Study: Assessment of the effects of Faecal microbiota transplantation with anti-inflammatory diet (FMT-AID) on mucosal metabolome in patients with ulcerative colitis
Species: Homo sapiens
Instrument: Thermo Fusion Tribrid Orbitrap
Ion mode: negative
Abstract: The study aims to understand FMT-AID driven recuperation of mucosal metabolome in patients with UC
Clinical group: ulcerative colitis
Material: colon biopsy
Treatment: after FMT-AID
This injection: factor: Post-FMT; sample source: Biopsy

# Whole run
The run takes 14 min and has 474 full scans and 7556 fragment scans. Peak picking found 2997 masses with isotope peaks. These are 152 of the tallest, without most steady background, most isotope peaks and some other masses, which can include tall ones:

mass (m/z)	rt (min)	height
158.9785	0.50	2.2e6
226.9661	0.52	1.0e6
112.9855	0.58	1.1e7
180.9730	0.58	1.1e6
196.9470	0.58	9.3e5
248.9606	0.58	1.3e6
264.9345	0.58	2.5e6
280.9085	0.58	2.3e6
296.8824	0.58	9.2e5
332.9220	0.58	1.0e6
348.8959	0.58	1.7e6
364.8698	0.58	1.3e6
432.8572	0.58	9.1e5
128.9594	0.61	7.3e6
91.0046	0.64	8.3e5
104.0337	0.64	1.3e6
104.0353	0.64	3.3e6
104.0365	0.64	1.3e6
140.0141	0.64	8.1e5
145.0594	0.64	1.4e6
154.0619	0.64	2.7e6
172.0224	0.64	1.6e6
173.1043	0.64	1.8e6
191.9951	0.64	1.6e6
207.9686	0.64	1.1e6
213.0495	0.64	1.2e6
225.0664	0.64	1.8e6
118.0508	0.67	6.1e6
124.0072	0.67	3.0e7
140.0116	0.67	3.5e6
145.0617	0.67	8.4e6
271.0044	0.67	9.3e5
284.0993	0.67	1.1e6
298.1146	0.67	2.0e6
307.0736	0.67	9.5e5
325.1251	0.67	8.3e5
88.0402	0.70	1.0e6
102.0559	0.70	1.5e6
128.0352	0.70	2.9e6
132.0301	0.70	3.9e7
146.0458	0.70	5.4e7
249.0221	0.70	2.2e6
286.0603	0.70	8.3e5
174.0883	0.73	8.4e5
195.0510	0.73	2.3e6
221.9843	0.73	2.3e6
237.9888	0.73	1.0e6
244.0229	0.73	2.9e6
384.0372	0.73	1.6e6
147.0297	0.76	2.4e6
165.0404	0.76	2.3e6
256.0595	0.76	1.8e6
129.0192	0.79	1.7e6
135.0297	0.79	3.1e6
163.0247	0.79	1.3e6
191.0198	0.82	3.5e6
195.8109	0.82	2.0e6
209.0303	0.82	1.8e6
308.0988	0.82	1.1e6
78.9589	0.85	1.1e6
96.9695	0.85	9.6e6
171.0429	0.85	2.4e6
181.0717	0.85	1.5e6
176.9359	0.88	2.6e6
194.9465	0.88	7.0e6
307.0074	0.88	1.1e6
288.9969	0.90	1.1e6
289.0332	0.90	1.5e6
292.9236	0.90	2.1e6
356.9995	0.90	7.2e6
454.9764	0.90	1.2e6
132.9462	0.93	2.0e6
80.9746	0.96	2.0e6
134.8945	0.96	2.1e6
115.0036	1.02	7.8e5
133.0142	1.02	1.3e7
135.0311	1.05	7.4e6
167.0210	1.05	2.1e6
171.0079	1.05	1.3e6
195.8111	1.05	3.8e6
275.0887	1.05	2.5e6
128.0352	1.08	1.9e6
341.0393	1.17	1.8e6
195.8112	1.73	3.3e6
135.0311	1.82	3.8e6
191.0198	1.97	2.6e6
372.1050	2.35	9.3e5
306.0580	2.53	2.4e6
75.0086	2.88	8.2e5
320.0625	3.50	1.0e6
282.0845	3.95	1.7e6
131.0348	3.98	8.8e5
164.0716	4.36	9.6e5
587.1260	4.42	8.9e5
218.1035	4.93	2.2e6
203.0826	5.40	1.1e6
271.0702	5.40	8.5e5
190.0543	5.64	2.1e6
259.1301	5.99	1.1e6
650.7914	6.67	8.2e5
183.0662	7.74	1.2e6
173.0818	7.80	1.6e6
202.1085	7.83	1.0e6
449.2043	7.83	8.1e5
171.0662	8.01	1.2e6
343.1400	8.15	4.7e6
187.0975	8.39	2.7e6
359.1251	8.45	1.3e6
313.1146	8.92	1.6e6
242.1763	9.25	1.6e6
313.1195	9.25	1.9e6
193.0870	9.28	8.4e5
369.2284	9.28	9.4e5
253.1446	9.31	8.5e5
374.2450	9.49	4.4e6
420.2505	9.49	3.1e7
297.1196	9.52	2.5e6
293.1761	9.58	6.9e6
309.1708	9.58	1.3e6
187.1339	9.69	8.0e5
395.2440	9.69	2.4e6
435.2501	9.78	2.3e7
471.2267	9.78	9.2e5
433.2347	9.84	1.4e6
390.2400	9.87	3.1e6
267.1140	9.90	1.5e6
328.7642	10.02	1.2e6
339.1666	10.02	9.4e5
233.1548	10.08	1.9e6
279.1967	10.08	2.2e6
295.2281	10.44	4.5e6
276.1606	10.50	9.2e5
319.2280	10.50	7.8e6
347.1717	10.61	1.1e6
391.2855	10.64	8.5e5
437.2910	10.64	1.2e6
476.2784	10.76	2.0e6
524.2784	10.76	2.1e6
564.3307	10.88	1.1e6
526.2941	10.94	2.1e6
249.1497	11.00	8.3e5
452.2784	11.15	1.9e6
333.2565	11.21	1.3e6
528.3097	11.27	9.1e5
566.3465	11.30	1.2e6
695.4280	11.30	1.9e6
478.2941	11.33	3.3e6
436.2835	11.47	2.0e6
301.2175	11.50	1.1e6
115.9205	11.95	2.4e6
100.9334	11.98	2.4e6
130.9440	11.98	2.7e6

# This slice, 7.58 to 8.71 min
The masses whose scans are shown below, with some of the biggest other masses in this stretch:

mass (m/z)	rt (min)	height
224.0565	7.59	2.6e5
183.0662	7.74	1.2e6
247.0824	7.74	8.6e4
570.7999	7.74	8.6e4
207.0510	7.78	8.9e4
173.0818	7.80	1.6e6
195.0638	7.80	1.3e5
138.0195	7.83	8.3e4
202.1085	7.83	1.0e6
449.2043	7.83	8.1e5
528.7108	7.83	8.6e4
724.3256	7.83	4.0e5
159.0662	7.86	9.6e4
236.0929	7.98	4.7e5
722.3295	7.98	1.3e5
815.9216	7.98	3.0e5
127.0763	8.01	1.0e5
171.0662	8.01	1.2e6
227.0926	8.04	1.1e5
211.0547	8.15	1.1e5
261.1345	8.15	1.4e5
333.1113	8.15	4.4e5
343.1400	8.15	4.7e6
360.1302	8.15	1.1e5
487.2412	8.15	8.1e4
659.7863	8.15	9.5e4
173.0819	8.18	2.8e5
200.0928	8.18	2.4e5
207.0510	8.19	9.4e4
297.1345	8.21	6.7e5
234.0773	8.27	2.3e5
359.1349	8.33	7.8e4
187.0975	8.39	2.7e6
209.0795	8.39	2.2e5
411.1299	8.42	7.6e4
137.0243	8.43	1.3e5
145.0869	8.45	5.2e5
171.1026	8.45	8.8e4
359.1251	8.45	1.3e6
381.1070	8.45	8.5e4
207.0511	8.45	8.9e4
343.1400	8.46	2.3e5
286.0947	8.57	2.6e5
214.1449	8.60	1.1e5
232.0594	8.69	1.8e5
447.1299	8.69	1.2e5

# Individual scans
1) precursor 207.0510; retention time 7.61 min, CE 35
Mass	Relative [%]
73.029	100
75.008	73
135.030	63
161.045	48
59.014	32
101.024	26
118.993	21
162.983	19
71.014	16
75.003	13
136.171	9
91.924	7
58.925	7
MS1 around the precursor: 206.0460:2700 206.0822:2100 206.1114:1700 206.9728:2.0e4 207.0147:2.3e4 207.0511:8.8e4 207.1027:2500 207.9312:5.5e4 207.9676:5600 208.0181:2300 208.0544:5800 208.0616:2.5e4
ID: Composition C7H11O7-; not identified further.
Peak formulas, by exact mass: m/z 59.014 C2H3O2- | m/z 71.014 C3H3O2- | m/z 73.029 C3H5O2- | m/z 75.008 C2H3O3- | m/z 101.024 C4H5O3- | m/z 135.030 C4H7O5- | m/z 161.045 C6H9O5-

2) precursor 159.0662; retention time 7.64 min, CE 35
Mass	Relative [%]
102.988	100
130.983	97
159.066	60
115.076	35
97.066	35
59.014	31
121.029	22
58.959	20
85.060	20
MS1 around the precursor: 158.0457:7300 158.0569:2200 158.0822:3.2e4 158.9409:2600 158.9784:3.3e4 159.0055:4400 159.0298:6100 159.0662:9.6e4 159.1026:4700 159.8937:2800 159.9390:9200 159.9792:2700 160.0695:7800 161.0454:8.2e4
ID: Composition C7H11O4-; not identified further. Some main peaks are unassigned, so the spectrum may be mixed.

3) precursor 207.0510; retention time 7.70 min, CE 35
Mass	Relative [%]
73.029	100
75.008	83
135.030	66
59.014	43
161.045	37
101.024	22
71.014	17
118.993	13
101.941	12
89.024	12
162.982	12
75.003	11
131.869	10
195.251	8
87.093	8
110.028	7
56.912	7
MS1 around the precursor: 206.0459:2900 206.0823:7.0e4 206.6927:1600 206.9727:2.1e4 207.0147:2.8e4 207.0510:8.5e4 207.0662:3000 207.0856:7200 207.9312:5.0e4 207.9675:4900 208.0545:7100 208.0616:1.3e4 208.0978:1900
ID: Composition C7H11O7-; not identified further.
Peak formulas, by exact mass: m/z 59.014 C2H3O2- | m/z 71.014 C3H3O2- | m/z 73.029 C3H5O2- | m/z 75.008 C2H3O3- | m/z 89.024 C3H5O3- | m/z 101.024 C4H5O3- | m/z 135.030 C4H7O5- | m/z 161.045 C6H9O5-

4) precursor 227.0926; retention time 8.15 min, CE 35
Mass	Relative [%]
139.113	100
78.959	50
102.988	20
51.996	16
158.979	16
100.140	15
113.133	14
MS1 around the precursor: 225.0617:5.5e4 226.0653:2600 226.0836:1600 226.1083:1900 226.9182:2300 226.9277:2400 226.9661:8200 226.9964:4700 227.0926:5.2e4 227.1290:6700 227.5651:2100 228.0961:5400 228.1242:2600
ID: Likely formula C11H16O5 ([M-H]-, ion C11H15O5-).
Peak formulas, by exact mass: m/z 51.996 C3O-• | m/z 139.113 C9H15O-

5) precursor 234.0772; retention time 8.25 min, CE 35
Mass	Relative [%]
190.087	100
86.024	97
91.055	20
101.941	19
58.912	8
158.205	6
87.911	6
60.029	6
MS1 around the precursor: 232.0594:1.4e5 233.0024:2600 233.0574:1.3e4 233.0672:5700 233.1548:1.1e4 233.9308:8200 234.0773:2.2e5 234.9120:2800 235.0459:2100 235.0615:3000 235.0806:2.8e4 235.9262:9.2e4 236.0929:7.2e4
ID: Likely formula C12H13NO4 ([M-H]-, ion C12H12NO4-). Likely class: Carboxylic acids and derivatives.
Ranked candidates for C12H13NO4 [M-H]-: 2-(2-oxopropanoylamino)-3-phenylpropanoic acid, CC(=O)C(=O)NC(Cc1ccccc1)C(=O)O: 0.29 | 2-[[(2S)-oxirane-2-carbonyl]amino]-3-phenylpropanoic acid, O=C(O)C(Cc1ccccc1)NC(=O)C1CO1: 0.05 | 2-(2-carboxyethylideneamino)-3-phenylpropanoic acid, O=C(O)CC=NC(Cc1ccccc1)C(=O)O: 0.04 | something else: 0.62
Peak formulas, by exact mass: m/z 86.024 C3H4NO2- | m/z 91.055 C7H7- | m/z 190.087 C11H12NO2-

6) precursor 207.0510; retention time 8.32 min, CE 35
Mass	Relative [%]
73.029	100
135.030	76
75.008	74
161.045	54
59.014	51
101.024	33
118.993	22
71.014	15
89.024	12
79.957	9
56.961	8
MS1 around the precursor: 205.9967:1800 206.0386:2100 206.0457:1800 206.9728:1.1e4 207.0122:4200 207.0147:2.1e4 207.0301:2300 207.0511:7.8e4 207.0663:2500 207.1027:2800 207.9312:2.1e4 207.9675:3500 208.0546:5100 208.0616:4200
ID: Composition C7H11O7-; not identified further.
Peak formulas, by exact mass: m/z 59.014 C2H3O2- | m/z 71.014 C3H3O2- | m/z 73.029 C3H5O2- | m/z 75.008 C2H3O3- | m/z 89.024 C3H5O3- | m/z 101.024 C4H5O3- | m/z 135.030 C4H7O5- | m/z 161.045 C6H9O5-

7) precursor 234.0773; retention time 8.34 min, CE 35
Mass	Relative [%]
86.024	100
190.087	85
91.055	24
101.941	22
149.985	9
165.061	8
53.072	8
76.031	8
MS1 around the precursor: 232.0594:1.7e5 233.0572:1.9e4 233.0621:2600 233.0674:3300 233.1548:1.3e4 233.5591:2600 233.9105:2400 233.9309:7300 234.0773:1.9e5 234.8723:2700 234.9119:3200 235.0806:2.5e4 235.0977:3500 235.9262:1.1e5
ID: Likely formula C12H13NO4 ([M-H]-, ion C12H12NO4-). Likely class: Carboxylic acids and derivatives.
Ranked candidates for C12H13NO4 [M-H]-: 2-(2-oxopropanoylamino)-3-phenylpropanoic acid, CC(=O)C(=O)NC(Cc1ccccc1)C(=O)O: 0.29 | 2-[[(2S)-oxirane-2-carbonyl]amino]-3-phenylpropanoic acid, O=C(O)C(Cc1ccccc1)NC(=O)C1CO1: 0.05 | 2-(2-carboxyethylideneamino)-3-phenylpropanoic acid, O=C(O)CC=NC(Cc1ccccc1)C(=O)O: 0.04 | something else: 0.62
Peak formulas, by exact mass: m/z 86.024 C3H4NO2- | m/z 91.055 C7H7- | m/z 190.087 C11H12NO2-

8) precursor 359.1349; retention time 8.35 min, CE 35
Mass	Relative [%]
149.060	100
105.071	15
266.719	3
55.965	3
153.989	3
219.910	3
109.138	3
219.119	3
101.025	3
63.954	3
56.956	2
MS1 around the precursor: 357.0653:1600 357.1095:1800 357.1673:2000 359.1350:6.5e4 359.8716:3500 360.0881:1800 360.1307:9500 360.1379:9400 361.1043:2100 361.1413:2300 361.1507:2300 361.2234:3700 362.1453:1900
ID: Composition C16H23O9-; not identified further.
Peak formulas, by exact mass: m/z 105.071 C8H9- | m/z 149.060 C9H9O2-

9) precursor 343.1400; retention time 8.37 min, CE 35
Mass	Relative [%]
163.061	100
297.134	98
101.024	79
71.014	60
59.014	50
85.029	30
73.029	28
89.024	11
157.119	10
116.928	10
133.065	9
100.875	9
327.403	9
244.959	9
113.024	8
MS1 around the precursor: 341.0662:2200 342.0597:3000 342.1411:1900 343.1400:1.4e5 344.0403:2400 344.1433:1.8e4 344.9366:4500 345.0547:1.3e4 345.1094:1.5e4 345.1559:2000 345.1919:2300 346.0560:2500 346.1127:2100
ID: Composition C16H23O8-; not identified further.
Peak formulas, by exact mass: m/z 59.014 C2H3O2- | m/z 71.014 C3H3O2- | m/z 73.029 C3H5O2- | m/z 85.029 C4H5O2- | m/z 89.024 C3H5O3- | m/z 101.024 C4H5O3- | m/z 113.024 C5H5O3- | m/z 133.065 C9H9O- | m/z 163.061 C6H11O5- | m/z 297.134 C15H21O6-

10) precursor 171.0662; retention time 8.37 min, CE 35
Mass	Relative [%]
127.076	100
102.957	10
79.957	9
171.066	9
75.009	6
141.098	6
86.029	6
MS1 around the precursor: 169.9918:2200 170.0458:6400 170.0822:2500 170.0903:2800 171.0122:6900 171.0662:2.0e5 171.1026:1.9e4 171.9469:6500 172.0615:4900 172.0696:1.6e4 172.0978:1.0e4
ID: Likely formula C8H12O4 ([M-H]-, ion C8H11O4-).
Peak formulas, by exact mass: m/z 75.009 C2H3O3- | m/z 127.076 C7H11O2- | m/z 171.066 C8H11O4- (precursor)

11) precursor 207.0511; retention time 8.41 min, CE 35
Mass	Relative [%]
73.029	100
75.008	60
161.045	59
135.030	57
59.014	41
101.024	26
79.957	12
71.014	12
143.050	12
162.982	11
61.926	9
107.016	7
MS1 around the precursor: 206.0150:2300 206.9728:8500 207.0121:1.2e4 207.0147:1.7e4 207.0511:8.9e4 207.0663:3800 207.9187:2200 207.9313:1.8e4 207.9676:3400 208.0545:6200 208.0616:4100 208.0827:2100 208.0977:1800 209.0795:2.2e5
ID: Composition C7H11O7-; not identified further.
Peak formulas, by exact mass: m/z 59.014 C2H3O2- | m/z 71.014 C3H3O2- | m/z 73.029 C3H5O2- | m/z 75.008 C2H3O3- | m/z 101.024 C4H5O3- | m/z 135.030 C4H7O5- | m/z 161.045 C6H9O5-

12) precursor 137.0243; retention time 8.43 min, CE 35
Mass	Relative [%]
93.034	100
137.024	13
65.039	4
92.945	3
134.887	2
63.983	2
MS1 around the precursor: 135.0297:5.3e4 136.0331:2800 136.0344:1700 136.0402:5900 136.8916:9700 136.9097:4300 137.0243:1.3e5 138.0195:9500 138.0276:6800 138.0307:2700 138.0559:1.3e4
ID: Composition C7H5O3-; not identified further.
Ranked candidates for C7H6O3 [M-H]-: Salicylic acid, O=C(O)c1ccccc1O: 0.08 | 4-Hydroxybenzoic acid, O=C(O)c1ccc(O)cc1: 0.06 | 7-oxabicyclo[4.1.0]hepta-2,4-diene-2-carboxylic acid, O=C(O)C1=CC=CC2OC12: 0.06 | 3-hydroxybenzoic acid, O=C(O)c1cccc(O)c1: 0.04 | something else: 0.76
Peak formulas, by exact mass: m/z 65.039 C5H5- | m/z 93.034 C6H5O- | m/z 137.024 C7H5O3- (precursor)

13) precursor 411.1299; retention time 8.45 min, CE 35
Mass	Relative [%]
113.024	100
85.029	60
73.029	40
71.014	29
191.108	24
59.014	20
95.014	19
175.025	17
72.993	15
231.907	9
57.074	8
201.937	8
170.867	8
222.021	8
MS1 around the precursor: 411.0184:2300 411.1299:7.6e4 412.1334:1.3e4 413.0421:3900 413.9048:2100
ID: Likely formula C19H24O10 ([M-H]-, ion C19H23O10-).
Ranked candidates for C19H24O10 [M-H]-: CC(Cc1ccc(C(C)C(=O)OC2OC(C(=O)O)C(O)C(O)C2O)cc1)C(=O)O: 0.19 | something else: 0.81
Peak formulas, by exact mass: m/z 59.014 C2H3O2- | m/z 71.014 C3H3O2- | m/z 72.993 C2HO3- | m/z 73.029 C3H5O2- | m/z 85.029 C4H5O2- | m/z 95.014 C5H3O2- | m/z 113.024 C5H5O3- | m/z 175.025 C6H7O6- | m/z 191.108 C12H15O2-

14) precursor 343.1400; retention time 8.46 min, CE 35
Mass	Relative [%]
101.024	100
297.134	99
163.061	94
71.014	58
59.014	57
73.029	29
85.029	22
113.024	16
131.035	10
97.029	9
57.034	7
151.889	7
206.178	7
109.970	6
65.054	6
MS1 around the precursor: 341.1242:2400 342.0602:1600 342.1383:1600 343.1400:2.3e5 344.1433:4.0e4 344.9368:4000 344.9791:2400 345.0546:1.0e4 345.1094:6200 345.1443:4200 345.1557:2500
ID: Composition C16H23O8-; not identified further.
Peak formulas, by exact mass: m/z 57.034 C3H5O- | m/z 59.014 C2H3O2- | m/z 71.014 C3H3O2- | m/z 73.029 C3H5O2- | m/z 85.029 C4H5O2- | m/z 97.029 C5H5O2- | m/z 101.024 C4H5O3- | m/z 113.024 C5H5O3- | m/z 131.035 C5H7O4- | m/z 163.061 C6H11O5- | m/z 297.134 C15H21O6-

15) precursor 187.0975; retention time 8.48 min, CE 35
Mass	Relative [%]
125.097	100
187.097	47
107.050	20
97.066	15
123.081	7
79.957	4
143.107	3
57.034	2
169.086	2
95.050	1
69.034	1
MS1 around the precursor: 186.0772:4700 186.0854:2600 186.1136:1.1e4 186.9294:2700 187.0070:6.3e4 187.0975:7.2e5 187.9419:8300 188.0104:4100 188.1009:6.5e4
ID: Azelaic acid, C9H16O4, [M-H]-, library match (level 2). SMILES O=C(O)CCCCCCCC(=O)O Lipid shorthand: FA 9:1;O2.
Peak formulas, by exact mass: m/z 57.034 C3H5O- | m/z 69.034 C4H5O- | m/z 95.050 C6H7O- | m/z 97.066 C6H9O- | m/z 123.081 C8H11O- | m/z 125.097 C8H13O- | m/z 143.107 C8H15O2- | m/z 169.086 C9H13O3- | m/z 187.097 C9H15O4- (precursor)

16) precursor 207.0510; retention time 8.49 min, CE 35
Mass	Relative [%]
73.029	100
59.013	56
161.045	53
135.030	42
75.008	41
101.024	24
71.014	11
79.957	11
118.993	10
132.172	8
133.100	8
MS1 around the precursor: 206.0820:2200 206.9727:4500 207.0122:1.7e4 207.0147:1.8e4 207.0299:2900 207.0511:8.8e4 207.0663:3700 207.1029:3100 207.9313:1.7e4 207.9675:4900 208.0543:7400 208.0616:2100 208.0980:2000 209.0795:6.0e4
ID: Composition C7H11O7-; not identified further.
Peak formulas, by exact mass: m/z 59.013 C2H3O2- | m/z 71.014 C3H3O2- | m/z 73.029 C3H5O2- | m/z 75.008 C2H3O3- | m/z 101.024 C4H5O3- | m/z 135.030 C4H7O5- | m/z 161.045 C6H9O5-

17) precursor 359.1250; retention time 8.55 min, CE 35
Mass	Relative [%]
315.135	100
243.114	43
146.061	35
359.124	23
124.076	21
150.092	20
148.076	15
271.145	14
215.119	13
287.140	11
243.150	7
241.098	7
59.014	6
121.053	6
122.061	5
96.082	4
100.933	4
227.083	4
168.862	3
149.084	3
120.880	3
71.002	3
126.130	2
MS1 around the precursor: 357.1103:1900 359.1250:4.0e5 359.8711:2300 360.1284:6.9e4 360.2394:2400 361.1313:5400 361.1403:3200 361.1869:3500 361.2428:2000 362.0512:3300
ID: Likely formula C18H20N2O6 ([M-H]-, ion C18H19N2O6-).
Ranked candidates for C18H20N2O6 [M-H]-: CC1=C(CCC(=O)O)C(=Cc2[nH]c(C=O)c(C)c2CCC(=O)O)NC1=O (in silico): 0.12 | something else: 0.88
Peak formulas, by exact mass: m/z 59.014 C2H3O2- | m/z 122.061 C7H8NO- | m/z 124.076 C7H10NO- | m/z 146.061 C9H8NO- | m/z 148.076 C9H10NO- | m/z 150.092 C9H12NO- | m/z 215.119 C13H15N2O- | m/z 241.098 C14H13N2O2- | m/z 243.114 C14H15N2O2- | m/z 243.150 C15H19N2O- | m/z 271.145 C16H19N2O2- | m/z 287.140 C16H19N2O3- | m/z 315.135 C17H19N2O4- | m/z 359.124 C18H19N2O6- (precursor)

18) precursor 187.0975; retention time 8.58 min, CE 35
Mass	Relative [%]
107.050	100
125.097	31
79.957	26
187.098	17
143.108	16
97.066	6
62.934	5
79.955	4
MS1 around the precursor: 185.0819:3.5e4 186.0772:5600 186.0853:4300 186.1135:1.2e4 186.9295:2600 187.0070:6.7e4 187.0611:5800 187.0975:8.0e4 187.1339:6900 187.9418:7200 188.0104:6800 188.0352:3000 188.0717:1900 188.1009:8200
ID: Likely formula C9H16O4 ([M-H]-, ion C9H15O4-).
Ranked candidates for C9H16O4 [M-H]-: 3,4-dimethylheptanedioic acid, CC(CCC(=O)O)C(C)CC(=O)O: 0.09 | Azelaic acid, O=C(O)CCCCCCCC(=O)O: 0.05 | something else: 0.86
Peak formulas, by exact mass: m/z 97.066 C6H9O- | m/z 107.050 C7H7O- | m/z 125.097 C8H13O- | m/z 143.108 C8H15O2- | m/z 187.098 C9H15O4- (precursor)

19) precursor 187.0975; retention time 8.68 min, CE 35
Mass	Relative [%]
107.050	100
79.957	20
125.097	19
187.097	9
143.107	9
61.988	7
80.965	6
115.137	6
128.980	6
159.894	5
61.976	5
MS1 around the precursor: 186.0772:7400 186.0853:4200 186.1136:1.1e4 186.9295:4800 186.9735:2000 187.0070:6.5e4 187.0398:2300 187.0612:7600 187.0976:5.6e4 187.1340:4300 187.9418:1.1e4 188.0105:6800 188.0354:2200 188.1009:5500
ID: Likely formula C9H16O4 ([M-H]-, ion C9H15O4-).
Ranked candidates for C9H16O4 [M-H]-: 3,4-dimethylheptanedioic acid, CC(CCC(=O)O)C(C)CC(=O)O: 0.09 | Azelaic acid, O=C(O)CCCCCCCC(=O)O: 0.05 | something else: 0.86
Peak formulas, by exact mass: m/z 107.050 C7H7O- | m/z 125.097 C8H13O- | m/z 143.107 C8H15O2- | m/z 187.097 C9H15O4- (precursor)

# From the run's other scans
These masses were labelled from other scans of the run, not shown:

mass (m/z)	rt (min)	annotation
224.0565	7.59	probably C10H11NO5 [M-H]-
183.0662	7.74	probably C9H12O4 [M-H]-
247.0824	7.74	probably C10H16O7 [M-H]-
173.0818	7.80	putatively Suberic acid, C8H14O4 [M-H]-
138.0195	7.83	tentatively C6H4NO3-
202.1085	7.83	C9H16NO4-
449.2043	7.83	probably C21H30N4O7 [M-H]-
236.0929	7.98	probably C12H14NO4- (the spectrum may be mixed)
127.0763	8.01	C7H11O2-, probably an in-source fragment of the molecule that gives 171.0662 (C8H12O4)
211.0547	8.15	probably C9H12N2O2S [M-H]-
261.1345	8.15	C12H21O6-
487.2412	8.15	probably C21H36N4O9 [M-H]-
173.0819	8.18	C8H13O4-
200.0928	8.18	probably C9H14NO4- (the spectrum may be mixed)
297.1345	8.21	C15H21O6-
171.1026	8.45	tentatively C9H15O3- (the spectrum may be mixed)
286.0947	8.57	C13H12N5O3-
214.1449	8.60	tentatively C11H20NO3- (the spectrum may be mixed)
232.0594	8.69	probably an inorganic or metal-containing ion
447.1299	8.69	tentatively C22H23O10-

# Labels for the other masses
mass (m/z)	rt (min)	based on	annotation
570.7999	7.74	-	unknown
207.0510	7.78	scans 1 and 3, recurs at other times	C7H11O7- (perhaps background, or a peak's tail)
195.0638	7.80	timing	probably [M+Na-2H]- of the molecule that gives 173.0818 (putatively Suberic acid)
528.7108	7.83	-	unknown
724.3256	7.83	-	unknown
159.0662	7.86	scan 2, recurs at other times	probably C7H11O4- (the spectrum may be mixed) (perhaps background, or a peak's tail)
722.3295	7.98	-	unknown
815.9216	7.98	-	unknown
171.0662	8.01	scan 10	probably C8H12O4 [M-H]-
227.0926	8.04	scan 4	probably C11H16O5 [M-H]-
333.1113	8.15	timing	probably [M+Cl]- of the molecule that gives 343.1400 (C15H22O6)
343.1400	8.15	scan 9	C16H23O8-, which with 333.1113 and 360.1302 fits [M+HCOO]- of C15H22O6
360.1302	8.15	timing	probably [M+NO3]- of the molecule that gives 343.1400 (C15H22O6)
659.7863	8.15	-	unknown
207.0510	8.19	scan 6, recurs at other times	C7H11O7- (perhaps background, or a peak's tail)
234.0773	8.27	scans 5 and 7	probably C12H13NO4 [M-H]-
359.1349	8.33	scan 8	C16H23O9-
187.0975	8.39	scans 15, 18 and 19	putatively Azelaic acid, C9H16O4 [M-H]-
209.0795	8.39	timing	probably [M+Na-2H]- of the molecule that gives 187.0975 (putatively Azelaic acid)
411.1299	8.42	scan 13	probably C19H24O10 [M-H]-
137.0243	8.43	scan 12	C7H5O3-
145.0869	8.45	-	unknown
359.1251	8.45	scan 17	probably C18H20N2O6 [M-H]-
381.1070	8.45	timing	probably [M+Na-2H]- of the molecule that gives 359.1251 (C18H20N2O6)
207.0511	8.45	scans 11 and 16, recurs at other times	C7H11O7- (perhaps background, or a peak's tail)
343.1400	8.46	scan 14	C16H23O8-

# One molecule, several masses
- At 7.80 min, 2 masses probably come from one molecule, putatively Suberic acid (C8H14O4): 173.0818 [M-H]- and 195.0638 [M+Na-2H]-.
- At 8.01 min, 2 masses probably come from one molecule, C8H12O4: 171.0662 [M-H]- and 127.0763 fragment.
- At 8.15 min, 3 masses probably come from one molecule, C15H22O6: 343.1400 [M+HCOO]-, 333.1113 [M+Cl]- and 360.1302 [M+NO3]-.
- At 8.39 min, 2 masses probably come from one molecule, putatively Azelaic acid (C9H16O4): 187.0975 [M-H]- and 209.0795 [M+Na-2H]-.
- At 8.45 min, 2 masses probably come from one molecule, C18H20N2O6: 359.1251 [M-H]- and 381.1070 [M+Na-2H]-.